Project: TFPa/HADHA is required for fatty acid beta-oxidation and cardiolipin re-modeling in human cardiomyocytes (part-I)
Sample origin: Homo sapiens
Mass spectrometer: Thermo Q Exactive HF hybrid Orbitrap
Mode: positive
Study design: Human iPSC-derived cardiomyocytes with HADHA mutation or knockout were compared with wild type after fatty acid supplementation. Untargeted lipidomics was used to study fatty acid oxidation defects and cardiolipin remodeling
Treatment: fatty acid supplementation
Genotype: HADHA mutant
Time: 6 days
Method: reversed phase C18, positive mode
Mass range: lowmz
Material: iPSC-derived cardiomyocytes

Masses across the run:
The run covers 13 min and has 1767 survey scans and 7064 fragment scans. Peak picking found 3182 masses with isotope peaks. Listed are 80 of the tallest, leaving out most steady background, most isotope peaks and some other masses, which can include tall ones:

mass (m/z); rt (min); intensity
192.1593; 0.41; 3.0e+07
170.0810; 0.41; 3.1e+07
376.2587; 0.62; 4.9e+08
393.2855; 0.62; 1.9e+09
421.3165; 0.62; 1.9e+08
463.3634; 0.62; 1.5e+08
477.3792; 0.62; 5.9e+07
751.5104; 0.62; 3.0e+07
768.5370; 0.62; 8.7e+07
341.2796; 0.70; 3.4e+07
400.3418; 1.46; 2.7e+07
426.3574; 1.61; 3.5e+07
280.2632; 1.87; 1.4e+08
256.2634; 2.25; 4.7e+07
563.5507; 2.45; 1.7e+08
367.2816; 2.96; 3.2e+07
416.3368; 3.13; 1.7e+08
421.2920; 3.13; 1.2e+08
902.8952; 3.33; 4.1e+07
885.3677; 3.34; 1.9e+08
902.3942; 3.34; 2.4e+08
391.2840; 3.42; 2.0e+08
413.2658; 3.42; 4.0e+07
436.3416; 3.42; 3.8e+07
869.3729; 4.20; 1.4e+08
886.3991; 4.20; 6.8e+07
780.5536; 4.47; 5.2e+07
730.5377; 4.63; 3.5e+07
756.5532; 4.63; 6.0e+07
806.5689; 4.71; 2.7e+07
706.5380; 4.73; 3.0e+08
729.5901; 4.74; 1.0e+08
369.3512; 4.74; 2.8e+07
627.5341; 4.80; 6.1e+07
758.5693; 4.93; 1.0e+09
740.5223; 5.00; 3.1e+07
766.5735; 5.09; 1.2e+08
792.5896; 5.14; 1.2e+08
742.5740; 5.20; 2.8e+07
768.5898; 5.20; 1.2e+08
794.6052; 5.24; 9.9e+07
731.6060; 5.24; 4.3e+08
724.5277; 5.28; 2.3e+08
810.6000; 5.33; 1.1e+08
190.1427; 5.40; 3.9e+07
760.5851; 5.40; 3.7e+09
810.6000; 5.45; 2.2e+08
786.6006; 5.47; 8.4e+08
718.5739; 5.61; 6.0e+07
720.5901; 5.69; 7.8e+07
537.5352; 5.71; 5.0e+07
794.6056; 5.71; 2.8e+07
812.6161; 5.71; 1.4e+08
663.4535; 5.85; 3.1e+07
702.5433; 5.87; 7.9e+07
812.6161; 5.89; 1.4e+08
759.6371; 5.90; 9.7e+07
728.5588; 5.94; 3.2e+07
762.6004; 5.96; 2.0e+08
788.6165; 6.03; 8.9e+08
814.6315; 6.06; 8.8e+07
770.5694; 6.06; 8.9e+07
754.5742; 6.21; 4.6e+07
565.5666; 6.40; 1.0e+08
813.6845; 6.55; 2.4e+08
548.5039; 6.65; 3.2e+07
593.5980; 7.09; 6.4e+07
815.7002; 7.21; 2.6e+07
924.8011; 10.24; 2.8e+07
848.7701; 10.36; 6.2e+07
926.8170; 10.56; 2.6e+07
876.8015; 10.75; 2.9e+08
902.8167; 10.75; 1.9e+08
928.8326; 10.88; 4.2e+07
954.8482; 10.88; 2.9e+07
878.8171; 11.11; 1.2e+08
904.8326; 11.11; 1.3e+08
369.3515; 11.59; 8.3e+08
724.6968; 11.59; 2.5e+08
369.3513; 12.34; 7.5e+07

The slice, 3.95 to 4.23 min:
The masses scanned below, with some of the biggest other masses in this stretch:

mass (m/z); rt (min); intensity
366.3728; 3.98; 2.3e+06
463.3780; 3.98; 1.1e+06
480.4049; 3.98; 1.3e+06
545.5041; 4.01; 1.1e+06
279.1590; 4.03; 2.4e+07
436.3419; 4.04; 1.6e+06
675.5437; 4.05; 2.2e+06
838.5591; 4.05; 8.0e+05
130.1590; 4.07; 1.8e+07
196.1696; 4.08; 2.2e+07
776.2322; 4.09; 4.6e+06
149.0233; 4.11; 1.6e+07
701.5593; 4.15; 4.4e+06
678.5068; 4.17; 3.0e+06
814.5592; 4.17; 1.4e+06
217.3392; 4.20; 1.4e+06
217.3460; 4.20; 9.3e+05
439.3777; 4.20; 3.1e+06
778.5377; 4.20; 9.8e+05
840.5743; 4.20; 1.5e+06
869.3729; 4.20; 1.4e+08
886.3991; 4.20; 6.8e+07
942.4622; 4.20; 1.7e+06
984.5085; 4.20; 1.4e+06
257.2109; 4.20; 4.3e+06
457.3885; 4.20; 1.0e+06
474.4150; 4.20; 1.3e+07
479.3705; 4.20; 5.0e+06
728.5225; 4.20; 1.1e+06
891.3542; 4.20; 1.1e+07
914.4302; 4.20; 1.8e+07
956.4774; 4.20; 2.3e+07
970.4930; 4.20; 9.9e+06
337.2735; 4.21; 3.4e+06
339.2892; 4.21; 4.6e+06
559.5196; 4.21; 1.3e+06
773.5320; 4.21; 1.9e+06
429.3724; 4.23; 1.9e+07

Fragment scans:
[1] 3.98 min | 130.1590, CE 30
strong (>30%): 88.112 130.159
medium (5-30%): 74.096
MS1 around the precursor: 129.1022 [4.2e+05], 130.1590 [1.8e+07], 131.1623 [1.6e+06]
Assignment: Composition C8H20N+; not identified further. Estimated probability 1.00. Likely class: Organonitrogen compounds.

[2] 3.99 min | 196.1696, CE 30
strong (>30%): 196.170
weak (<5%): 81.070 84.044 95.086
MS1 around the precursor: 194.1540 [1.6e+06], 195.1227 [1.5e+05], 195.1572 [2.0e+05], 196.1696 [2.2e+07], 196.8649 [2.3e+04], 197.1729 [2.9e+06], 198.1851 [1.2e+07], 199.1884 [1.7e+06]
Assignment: Composition C12H22NO+; not identified further. Estimated probability 1.00.

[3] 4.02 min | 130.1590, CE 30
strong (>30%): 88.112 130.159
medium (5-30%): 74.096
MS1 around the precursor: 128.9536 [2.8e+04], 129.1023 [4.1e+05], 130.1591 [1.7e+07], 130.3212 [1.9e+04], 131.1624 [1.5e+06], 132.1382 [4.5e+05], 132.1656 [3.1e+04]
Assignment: Composition C8H20N+; not identified further. Estimated probability 1.00. Likely class: Organonitrogen compounds.

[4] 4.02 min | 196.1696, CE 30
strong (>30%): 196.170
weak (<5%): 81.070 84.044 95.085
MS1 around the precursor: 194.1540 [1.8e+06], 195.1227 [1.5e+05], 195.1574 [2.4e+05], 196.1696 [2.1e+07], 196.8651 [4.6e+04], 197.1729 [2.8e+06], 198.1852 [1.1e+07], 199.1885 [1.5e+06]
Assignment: Composition C12H22NO+; not identified further. Estimated probability 1.00.

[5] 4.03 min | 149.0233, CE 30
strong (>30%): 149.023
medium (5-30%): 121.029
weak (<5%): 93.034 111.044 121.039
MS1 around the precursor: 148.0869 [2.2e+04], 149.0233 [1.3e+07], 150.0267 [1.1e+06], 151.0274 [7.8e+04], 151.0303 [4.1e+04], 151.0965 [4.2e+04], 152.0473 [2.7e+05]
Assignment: Composition C8H5O3+; not identified further. Estimated probability 1.00.

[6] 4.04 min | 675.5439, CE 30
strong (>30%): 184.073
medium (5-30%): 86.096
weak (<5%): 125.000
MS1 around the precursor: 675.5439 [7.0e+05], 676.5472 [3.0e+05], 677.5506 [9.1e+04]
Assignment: Ion C37H76N2O6P+, likely [M+H]+ of C37H75N2O6P; structure open. Estimated probability 0.96.

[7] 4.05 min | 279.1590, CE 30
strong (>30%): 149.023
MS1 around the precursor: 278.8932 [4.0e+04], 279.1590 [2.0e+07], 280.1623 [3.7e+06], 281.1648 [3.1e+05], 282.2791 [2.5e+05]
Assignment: [M+H]+ of C16H22O4; a weak lead is Dibutyl phthalate, CCCCOC(=O)c1ccccc1C(=O)OCCCC or something close to it. Estimated probability 0.61. Likely class: Benzene and substituted derivatives.
Possible structures for C16H22O4 [M+H]+ (probability): Dibutyl phthalate, CCCCOC(=O)c1ccccc1C(=O)OCCCC, p=0.44; Diisobutyl phthalate, CC(C)COC(=O)c1ccccc1C(=O)OCC(C)C, p=0.07; Octyl hydrogen phthalate, CCCCCCCCOC(=O)c1ccccc1C(=O)O, p=0.05; MEHP, CCCCC(CC)COC(=O)c1ccccc1C(=O)O, p=0.04; none of these, p=0.40

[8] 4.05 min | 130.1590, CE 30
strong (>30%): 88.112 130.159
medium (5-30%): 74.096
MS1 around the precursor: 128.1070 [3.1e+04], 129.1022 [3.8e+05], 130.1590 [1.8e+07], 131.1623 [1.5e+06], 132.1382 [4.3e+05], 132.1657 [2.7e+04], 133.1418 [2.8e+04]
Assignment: Composition C8H20N+; not identified further. Estimated probability 1.00. Likely class: Organonitrogen compounds.

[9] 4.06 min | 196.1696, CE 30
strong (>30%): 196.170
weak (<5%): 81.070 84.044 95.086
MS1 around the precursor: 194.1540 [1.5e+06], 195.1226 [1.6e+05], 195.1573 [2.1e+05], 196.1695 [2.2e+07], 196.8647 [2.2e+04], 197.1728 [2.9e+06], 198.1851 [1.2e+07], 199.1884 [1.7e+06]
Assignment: Composition C12H22NO+; not identified further. Estimated probability 1.00.

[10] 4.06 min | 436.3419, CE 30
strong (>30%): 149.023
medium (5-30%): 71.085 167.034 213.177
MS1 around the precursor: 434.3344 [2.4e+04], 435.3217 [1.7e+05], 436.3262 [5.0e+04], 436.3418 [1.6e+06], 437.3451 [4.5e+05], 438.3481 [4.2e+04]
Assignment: Ion C26H46NO4+, likely [M+NH4]+ of C26H42O4; structure open. Estimated probability 0.93. Likely class: Benzene and substituted derivatives.
Possible structures for C26H42O4 [M+NH4]+ (probability): Dinonyl phthalate, CCCCCCCCCOC(=O)c1ccccc1C(=O)OCCCCCCCCC, p=0.11; Octyl decyl phthalate, CCCCCCCCCCOC(=O)c1ccccc1C(=O)OCCCCCCCC, p=0.05; 1-O-heptyl 2-O-undecyl benzene-1,2-dicarboxylate, CCCCCCCCCCCOC(=O)c1ccccc1C(=O)OCCCCCCC, p=0.04; bis(2-ethylheptyl) benzene-1,2-dicarboxylate, CCCCCC(CC)COC(=O)c1ccccc1C(=O)OCC(CC)CCCCC, p=0.03; none of these, p=0.77

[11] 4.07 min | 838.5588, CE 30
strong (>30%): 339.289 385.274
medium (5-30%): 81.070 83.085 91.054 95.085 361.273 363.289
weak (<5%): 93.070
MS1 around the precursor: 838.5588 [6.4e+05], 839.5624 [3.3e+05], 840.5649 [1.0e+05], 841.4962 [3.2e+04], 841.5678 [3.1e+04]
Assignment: Composition C46H81NO10P+; not identified further. Estimated probability 0.99. Likely class: Glycerophospholipids.

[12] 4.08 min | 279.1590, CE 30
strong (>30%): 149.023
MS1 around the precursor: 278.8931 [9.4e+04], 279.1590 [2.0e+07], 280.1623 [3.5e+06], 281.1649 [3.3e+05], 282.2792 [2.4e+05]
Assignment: [M+H]+ of C16H22O4; a weak lead is Dibutyl phthalate, CCCCOC(=O)c1ccccc1C(=O)OCCCC or something close to it. Estimated probability 0.59. Likely class: Benzene and substituted derivatives.
Possible structures for C16H22O4 [M+H]+ (probability): Dibutyl phthalate, CCCCOC(=O)c1ccccc1C(=O)OCCCC, p=0.44; Diisobutyl phthalate, CC(C)COC(=O)c1ccccc1C(=O)OCC(C)C, p=0.07; Octyl hydrogen phthalate, CCCCCCCCOC(=O)c1ccccc1C(=O)O, p=0.05; MEHP, CCCCC(CC)COC(=O)c1ccccc1C(=O)O, p=0.04; none of these, p=0.40

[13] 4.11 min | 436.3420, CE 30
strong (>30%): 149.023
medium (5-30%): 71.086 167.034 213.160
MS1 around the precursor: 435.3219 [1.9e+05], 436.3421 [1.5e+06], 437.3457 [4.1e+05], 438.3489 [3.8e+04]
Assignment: Ion C26H46NO4+, likely [M+NH4]+ of C26H42O4; structure open. Estimated probability 0.92. Likely class: Benzene and substituted derivatives.
Possible structures for C26H42O4 [M+NH4]+ (probability): Dinonyl phthalate, CCCCCCCCCOC(=O)c1ccccc1C(=O)OCCCCCCCCC, p=0.11; Octyl decyl phthalate, CCCCCCCCCCOC(=O)c1ccccc1C(=O)OCCCCCCCC, p=0.05; 1-O-heptyl 2-O-undecyl benzene-1,2-dicarboxylate, CCCCCCCCCCCOC(=O)c1ccccc1C(=O)OCCCCCCC, p=0.04; bis(2-ethylheptyl) benzene-1,2-dicarboxylate, CCCCCC(CC)COC(=O)c1ccccc1C(=O)OCC(CC)CCCCC, p=0.03; none of these, p=0.77

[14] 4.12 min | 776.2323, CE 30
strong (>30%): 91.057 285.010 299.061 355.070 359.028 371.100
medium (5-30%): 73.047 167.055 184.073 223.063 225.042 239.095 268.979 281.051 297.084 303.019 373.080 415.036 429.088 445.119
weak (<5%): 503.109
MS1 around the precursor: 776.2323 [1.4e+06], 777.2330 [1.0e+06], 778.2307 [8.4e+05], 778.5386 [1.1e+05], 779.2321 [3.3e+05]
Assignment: Reads as siloxane background ion. Estimated probability 0.95.

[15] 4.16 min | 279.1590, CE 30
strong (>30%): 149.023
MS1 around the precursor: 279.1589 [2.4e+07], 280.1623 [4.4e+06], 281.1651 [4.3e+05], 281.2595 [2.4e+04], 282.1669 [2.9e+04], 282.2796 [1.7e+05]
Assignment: [M+H]+ of C16H22O4; a weak lead is Dibutyl phthalate, CCCCOC(=O)c1ccccc1C(=O)OCCCC or something close to it. Estimated probability 0.57. Likely class: Benzene and substituted derivatives.
Possible structures for C16H22O4 [M+H]+ (probability): Dibutyl phthalate, CCCCOC(=O)c1ccccc1C(=O)OCCCC, p=0.44; Diisobutyl phthalate, CC(C)COC(=O)c1ccccc1C(=O)OCC(C)C, p=0.06; Octyl hydrogen phthalate, CCCCCCCCOC(=O)c1ccccc1C(=O)O, p=0.05; none of these, p=0.45

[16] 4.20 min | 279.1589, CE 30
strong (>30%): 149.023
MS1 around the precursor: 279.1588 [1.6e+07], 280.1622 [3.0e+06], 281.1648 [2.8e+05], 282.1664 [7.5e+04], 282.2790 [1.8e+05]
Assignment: [M+H]+ of C16H22O4; a weak lead is Dibutyl phthalate, CCCCOC(=O)c1ccccc1C(=O)OCCCC or something close to it. Estimated probability 0.62. Likely class: Benzene and substituted derivatives.
Possible structures for C16H22O4 [M+H]+ (probability): Dibutyl phthalate, CCCCOC(=O)c1ccccc1C(=O)OCCCC, p=0.44; Diisobutyl phthalate, CC(C)COC(=O)c1ccccc1C(=O)OCC(C)C, p=0.07; Octyl hydrogen phthalate, CCCCCCCCOC(=O)c1ccccc1C(=O)O, p=0.05; MEHP, CCCCC(CC)COC(=O)c1ccccc1C(=O)O, p=0.04; none of these, p=0.40

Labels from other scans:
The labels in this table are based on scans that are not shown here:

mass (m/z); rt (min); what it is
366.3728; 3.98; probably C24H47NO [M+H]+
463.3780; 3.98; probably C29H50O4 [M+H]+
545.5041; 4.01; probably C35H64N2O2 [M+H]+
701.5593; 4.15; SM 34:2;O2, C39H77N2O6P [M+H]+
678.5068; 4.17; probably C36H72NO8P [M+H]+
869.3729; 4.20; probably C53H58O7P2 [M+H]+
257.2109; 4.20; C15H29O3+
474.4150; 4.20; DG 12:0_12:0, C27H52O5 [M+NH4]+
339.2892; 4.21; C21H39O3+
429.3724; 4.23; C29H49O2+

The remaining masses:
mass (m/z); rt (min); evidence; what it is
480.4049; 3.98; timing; probably [M+NH4]+ of the molecule that gives 463.3780 (C29H50O4)
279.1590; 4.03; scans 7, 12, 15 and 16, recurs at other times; tentatively Dibutyl phthalate or an isomer, C16H22O4 [M+H]+, usually a lab contaminant (perhaps background, or a peak's tail)
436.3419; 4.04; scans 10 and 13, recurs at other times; probably C26H42O4 [M+NH4]+ (perhaps background, or a peak's tail)
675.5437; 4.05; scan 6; probably C37H75N2O6P [M+H]+
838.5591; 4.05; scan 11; C46H81NO10P+
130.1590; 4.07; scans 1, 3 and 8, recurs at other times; C8H20N+ (perhaps background, or a peak's tail)
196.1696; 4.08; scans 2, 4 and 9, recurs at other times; C12H22NO+ (perhaps background, or a peak's tail)
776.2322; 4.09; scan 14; probably a siloxane background ion
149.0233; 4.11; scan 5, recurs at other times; C8H5O3+ (perhaps background, or a peak's tail)
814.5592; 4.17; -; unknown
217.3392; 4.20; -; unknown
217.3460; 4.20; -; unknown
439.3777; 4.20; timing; probably [M+H-H2O]+ of the molecule that gives 474.4150 (DG 12:0_12:0)
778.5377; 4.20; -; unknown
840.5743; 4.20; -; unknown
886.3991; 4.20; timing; probably [M+NH4]+ of the molecule that gives 869.3729 (C53H58O7P2)
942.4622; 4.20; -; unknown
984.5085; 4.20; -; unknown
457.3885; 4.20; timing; probably [M+H]+ of the molecule that gives 474.4150 (DG 12:0_12:0)
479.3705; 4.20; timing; probably [M+Na]+ of the molecule that gives 474.4150 (DG 12:0_12:0)
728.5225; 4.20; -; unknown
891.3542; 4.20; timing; probably [M+Na]+ of the molecule that gives 869.3729 (C53H58O7P2)
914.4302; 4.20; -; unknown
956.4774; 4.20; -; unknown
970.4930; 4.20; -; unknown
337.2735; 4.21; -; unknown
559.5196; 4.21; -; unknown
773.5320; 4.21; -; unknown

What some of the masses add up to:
- At 3.98 min, 2 masses probably come from one molecule, C29H50O4: 463.3780 [M+H]+ and 480.4049 [M+NH4]+.
- At 4.20 min, 3 masses probably come from one molecule, C53H58O7P2: 869.3729 [M+H]+, 891.3542 [M+Na]+ and 886.3991 [M+NH4]+.
- At 4.20 min, 4 masses probably come from one molecule, DG 12:0_12:0 (C27H52O5): 474.4150 [M+NH4]+, 457.3885 [M+H]+, 479.3705 [M+Na]+ and 439.3777 [M+H-H2O]+.